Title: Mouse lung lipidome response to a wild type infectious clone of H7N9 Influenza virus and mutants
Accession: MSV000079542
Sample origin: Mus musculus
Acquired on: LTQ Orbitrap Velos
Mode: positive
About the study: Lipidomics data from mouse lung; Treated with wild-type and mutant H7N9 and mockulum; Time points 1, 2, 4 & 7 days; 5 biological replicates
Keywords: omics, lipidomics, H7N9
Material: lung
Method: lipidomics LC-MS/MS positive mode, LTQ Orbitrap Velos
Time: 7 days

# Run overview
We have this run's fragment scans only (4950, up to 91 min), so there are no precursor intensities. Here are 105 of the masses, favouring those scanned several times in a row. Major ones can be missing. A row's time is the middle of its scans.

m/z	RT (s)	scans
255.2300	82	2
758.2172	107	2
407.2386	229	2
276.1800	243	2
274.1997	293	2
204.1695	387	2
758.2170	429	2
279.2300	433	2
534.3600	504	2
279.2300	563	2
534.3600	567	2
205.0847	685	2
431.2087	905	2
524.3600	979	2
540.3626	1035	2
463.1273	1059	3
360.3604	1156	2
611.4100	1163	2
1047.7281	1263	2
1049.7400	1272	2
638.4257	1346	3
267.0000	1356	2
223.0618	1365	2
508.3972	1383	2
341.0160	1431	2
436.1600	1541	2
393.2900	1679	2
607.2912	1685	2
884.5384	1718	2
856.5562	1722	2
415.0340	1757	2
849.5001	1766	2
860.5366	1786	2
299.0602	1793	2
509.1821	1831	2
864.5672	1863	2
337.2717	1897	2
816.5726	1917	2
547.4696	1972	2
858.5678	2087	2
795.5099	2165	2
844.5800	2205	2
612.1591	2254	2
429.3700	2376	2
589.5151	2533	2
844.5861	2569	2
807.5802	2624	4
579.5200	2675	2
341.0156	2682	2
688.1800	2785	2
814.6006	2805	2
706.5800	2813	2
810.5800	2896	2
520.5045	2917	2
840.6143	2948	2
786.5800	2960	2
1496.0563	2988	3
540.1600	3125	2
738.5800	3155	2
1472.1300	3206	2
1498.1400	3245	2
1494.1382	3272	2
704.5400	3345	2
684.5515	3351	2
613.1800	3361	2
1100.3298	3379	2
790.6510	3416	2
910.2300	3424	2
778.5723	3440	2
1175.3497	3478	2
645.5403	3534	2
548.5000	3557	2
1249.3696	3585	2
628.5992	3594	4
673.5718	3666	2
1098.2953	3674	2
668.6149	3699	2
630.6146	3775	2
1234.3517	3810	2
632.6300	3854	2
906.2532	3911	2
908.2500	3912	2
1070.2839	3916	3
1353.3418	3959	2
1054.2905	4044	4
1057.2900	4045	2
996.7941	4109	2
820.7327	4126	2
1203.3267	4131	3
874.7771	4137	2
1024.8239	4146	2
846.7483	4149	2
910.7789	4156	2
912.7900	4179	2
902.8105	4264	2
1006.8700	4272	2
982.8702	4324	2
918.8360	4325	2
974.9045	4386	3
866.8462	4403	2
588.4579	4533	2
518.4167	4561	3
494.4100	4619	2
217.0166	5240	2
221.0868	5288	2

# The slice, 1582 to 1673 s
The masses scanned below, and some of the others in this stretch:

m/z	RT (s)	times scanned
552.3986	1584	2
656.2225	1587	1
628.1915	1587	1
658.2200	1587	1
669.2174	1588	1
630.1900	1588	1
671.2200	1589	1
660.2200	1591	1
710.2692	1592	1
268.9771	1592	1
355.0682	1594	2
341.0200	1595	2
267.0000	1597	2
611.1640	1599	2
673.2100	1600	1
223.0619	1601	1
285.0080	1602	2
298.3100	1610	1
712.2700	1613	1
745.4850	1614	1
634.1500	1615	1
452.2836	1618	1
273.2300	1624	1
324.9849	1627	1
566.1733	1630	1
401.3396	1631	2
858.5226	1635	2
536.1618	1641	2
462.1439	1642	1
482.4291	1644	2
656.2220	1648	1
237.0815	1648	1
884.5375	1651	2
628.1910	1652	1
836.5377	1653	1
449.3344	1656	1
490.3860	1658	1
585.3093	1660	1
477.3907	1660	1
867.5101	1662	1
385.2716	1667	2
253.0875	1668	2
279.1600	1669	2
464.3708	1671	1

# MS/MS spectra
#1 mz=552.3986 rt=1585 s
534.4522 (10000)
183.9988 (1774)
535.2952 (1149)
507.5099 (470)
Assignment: Ion formula probably C28H59NO7P+. Some main peaks are unassigned, so the spectrum may be mixed.

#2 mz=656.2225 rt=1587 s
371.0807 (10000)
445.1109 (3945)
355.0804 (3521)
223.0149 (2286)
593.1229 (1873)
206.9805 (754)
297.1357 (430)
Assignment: Likely siloxane background ion. A better scan would help confirm this.

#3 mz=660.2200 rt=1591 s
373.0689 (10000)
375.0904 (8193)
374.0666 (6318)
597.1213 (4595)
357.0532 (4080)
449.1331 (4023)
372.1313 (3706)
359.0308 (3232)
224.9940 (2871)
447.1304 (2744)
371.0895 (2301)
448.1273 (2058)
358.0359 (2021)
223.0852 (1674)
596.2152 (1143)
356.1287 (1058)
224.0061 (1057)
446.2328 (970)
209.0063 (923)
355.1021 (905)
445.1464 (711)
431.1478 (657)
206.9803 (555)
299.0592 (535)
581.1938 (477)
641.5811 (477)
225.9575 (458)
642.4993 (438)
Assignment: Formula: undetermined. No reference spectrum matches.

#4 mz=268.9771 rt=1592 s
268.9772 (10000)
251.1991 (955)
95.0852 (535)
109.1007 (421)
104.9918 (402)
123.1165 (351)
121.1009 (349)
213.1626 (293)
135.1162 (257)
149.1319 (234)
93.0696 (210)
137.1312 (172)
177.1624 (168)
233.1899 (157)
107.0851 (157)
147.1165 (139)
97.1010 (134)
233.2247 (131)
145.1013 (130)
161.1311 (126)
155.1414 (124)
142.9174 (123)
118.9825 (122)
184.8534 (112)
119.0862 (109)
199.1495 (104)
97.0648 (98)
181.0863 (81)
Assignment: Formula: undetermined. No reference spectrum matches.

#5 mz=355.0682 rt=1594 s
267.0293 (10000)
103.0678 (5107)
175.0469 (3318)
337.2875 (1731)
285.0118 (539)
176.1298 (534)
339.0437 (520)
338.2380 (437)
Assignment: Likely siloxane background ion. A better scan would help confirm this.

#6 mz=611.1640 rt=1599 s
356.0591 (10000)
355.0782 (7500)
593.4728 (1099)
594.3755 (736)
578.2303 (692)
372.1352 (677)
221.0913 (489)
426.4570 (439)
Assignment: Likely siloxane background ion. A better scan would help confirm this.

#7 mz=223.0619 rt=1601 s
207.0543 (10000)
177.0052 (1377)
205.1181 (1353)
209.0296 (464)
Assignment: Likely siloxane background ion. A better scan would help confirm this.

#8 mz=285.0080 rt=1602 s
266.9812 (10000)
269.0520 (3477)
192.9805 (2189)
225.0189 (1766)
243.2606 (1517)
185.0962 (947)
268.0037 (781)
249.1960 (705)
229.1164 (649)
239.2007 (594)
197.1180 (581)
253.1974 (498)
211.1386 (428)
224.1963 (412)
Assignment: Likely inorganic or metal-containing ion. A better scan would help confirm this.

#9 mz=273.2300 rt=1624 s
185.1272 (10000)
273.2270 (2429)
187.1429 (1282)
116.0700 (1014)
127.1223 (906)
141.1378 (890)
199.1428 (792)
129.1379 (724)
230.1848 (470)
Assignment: Small ions: 141.1378 C8H17N2+, 129.1379 C7H17N2+, 127.1223 C7H15N2+. Formula: undetermined. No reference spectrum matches.

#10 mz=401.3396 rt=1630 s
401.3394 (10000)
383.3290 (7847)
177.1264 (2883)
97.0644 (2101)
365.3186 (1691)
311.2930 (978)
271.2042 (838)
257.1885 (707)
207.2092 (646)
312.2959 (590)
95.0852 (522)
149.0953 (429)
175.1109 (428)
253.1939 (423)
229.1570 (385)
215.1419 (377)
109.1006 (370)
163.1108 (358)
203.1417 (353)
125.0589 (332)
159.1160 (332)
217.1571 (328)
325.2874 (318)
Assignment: Level 3: C27H44O2 | [M+H]+ | 7-alpha-hydroxy-4-cholesten-3-one or isomer | CC(C)CCCC(C)C1CCC2C3C(O)CC4=CC(=O)CCC4(C)C3CCC12C Ambiguous: 7alpha-Hydroxy-4-cholesten-3-one (CC(C)CCCC(C)C1CCC2C3C(O)C=C4CC(=O)CCC4(C)C3CCC12C) fits too. (Lipids and lipid-like molecules / Steroids and steroid derivatives).
Peaks: 95.0852 C7H11+; 97.0644 C6H9O+; 109.1006 C8H13+; 125.0589 C7H9O2+; 149.0953 C10H13O+; 163.1108 C11H15O+; 175.1109 C12H15O+; 177.1264 C12H17O+; 203.1417 C14H19O+; 207.2092 C15H27+; 217.1571 C15H21O+; 229.1570 C16H21O+; 257.1885 C18H25O+; 271.2042 C19H27O+; 325.2874 C24H37+; 365.3186 C27H41+; 383.3290 C27H43O+; 401.3394 precursor

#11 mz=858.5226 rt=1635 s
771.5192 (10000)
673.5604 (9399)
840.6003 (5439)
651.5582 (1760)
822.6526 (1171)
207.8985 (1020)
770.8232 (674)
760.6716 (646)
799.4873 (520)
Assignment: The ion is C46H78NNaO10P+. A better scan would help confirm this.

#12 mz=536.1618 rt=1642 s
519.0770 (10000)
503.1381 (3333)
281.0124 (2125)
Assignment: Likely siloxane background ion. A better scan would help confirm this.

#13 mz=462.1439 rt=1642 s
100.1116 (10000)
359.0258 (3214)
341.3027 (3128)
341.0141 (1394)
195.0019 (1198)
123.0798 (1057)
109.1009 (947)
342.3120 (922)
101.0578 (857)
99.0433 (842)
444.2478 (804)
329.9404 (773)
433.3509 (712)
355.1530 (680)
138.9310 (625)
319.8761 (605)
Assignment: Likely siloxane background ion. A better scan would help confirm this.

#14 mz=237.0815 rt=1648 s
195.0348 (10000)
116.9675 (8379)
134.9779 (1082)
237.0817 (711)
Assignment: Likely inorganic or metal-containing ion.

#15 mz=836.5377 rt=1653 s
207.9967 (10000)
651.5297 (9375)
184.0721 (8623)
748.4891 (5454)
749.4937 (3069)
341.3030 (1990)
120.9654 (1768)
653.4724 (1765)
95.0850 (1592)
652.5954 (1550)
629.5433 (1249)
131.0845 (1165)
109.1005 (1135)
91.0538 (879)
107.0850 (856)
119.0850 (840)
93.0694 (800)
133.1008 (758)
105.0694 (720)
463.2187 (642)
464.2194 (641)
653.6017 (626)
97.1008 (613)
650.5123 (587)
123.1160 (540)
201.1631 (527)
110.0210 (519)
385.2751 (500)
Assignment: A weak lead: PS 40:6, C46H78NO10P, [M+H]+.
Peaks: 91.0538 C7H7+; 93.0694 C7H9+; 95.0850 C7H11+; 97.1008 C7H13+; 105.0694 C8H9+; 107.0850 C8H11+; 109.1005 C8H13+; 119.0850 C9H11+; 123.1160 C9H15+; 131.0845 C10H11+; 133.1008 C10H13+; 184.0721 C5H15NO4P+; 201.1631 C15H21+; 341.3030 C21H41O3+; 464.2194 C24H35NO6P+; 650.5123 C42H68NO4+; 748.4891 C42H71NO8P+

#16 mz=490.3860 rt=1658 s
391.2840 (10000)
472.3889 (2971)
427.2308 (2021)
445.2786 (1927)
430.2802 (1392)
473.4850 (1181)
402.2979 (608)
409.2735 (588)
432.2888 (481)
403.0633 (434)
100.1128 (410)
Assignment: Ion formula probably C30H52NO4+.
Peaks: 391.2840 C24H39O4+; 402.2979 C25H40NO3+
Ranked candidates for C30H48O4 [M+NH4]+: Hederagenin, CC1(C)CCC2(C(=O)O)CCC3(C)C(=CCC4C5(C)CCC(O)C(C)(CO)C5CCC43C)C2C1 11%; Corosolic acid, CC1CCC2(C(=O)O)CCC3(C)C(=CCC4C5(C)CC(O)C(O)C(C)(C)C5CCC43C)C2C1C 5%; Maslinic acid, CC1(C)CCC2(C(=O)O)CCC3(C)C(=CCC4C5(C)CC(O)C(O)C(C)(C)C5CCC43C)C2C1 4%; something else 80%

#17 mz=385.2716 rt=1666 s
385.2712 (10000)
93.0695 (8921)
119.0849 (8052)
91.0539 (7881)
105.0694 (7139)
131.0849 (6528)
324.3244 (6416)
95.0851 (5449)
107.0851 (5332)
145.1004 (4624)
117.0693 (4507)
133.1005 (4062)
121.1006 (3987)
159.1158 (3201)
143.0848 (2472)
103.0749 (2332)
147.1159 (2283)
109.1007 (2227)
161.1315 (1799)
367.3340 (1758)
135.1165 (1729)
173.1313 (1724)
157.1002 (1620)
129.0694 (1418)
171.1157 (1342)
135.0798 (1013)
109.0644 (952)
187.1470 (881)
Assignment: The ion is C25H37O3+.
Peaks: 91.0539 C7H7+; 93.0695 C7H9+; 95.0851 C7H11+; 103.0749 C5H11O2+; 105.0694 C8H9+; 107.0851 C8H11+; 109.0644 C7H9O+; 109.1007 C8H13+; 117.0693 C9H9+; 119.0849 C9H11+; 121.1006 C9H13+; 129.0694 C10H9+; 131.0849 C10H11+; 133.1005 C10H13+; 135.0798 C9H11O+; 135.1165 C10H15+; 143.0848 C11H11+; 145.1004 C11H13+; 147.1159 C11H15+; 157.1002 C12H13+; 159.1158 C12H15+; 161.1315 C12H17+; 171.1157 C13H15+; 173.1313 C13H17+; 187.1470 C14H19+; 385.2712 precursor

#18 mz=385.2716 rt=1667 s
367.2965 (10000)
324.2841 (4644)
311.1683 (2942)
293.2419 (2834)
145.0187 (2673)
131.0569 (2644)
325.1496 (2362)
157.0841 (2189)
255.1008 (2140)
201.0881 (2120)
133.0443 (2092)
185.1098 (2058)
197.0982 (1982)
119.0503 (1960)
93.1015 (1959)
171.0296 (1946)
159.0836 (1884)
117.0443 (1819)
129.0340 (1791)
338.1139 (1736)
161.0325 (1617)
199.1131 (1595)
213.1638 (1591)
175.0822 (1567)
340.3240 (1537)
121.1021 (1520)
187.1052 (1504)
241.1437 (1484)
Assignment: The ion is C25H37O3+. A better scan would help confirm this. Some main peaks are unassigned, so the spectrum may be mixed.

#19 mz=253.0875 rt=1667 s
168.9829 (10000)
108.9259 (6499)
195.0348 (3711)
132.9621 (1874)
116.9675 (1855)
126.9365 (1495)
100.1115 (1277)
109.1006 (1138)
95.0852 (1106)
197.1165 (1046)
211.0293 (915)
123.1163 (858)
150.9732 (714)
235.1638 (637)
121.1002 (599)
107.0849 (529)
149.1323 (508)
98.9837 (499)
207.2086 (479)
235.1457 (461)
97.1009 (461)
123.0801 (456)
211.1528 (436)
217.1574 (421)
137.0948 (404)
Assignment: Small ions: 149.1323 C11H17+, 123.1163 C9H15+, 121.1002 C9H13+, 109.1006 C8H13+, 107.0849 C8H11+, 95.0852 C7H11+. Formula: undetermined. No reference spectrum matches.

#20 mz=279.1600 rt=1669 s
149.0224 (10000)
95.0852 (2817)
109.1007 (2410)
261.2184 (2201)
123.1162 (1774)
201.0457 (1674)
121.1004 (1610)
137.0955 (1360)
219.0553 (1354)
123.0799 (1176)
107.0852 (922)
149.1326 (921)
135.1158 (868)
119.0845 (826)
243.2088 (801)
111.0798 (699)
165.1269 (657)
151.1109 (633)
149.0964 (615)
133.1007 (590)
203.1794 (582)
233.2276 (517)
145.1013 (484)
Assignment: Small ions: 165.1269 C11H17O+, 151.1109 C10H15O+, 137.0955 C9H13O+, 135.1158 C10H15+, 133.1007 C10H13+, 123.1162 C9H15+, 123.0799 C8H11O+, 121.1004 C9H13+, 119.0845 C9H11+, 111.0798 C7H11O+, 109.1007 C8H13+, 107.0852 C8H11+, 95.0852 C7H11+. Formula candidates: C13H27O4S+, score 0.32. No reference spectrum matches.

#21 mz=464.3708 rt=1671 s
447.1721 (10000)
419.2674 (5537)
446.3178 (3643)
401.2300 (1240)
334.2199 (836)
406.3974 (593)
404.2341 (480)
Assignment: Ion formula probably C28H50NO4+. A better scan would help confirm this. Some main peaks are unassigned, so the spectrum may be mixed.

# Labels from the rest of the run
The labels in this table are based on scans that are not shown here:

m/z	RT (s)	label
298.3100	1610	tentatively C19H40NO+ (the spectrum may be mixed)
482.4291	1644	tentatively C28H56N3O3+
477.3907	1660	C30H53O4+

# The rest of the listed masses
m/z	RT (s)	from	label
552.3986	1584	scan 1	tentatively C28H59NO7P+ (the spectrum may be mixed)
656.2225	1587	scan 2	probably a siloxane background ion
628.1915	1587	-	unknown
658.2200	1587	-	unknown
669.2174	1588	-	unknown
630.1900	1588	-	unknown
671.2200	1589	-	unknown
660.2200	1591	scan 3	unknown
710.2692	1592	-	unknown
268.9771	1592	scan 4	unknown
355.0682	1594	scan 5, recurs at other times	probably a siloxane background ion (perhaps background, or a peak's tail)
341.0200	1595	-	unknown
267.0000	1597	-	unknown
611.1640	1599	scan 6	probably a siloxane background ion
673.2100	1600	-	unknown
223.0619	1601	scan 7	probably a siloxane background ion
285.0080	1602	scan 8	probably an inorganic or metal-containing ion
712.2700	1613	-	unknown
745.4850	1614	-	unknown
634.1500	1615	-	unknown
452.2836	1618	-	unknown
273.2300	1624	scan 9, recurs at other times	unknown (perhaps background, or a peak's tail)
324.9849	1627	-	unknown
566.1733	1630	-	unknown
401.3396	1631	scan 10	tentatively 7-alpha-hydroxy-4-cholesten-3-one or an isomer, C27H44O2 [M+H]+
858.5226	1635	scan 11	probably C46H78NNaO10P+
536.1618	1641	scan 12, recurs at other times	probably a siloxane background ion (perhaps background, or a peak's tail)
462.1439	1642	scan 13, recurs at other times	probably a siloxane background ion (perhaps background, or a peak's tail)
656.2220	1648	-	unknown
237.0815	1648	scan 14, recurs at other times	probably an inorganic or metal-containing ion (perhaps background, or a peak's tail)
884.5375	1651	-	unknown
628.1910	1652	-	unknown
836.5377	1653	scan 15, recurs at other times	tentatively PS 40:6, C46H78NO10P [M+H]+ (perhaps background, or a peak's tail)
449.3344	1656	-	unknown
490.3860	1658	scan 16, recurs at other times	tentatively C30H52NO4+ (perhaps background, or a peak's tail)
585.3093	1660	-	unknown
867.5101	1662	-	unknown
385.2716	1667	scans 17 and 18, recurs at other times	C25H37O3+ (perhaps background, or a peak's tail)
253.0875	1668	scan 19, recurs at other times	unknown (perhaps background, or a peak's tail)
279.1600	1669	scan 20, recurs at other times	unknown (perhaps background, or a peak's tail)
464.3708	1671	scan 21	tentatively C28H50NO4+ (the spectrum may be mixed)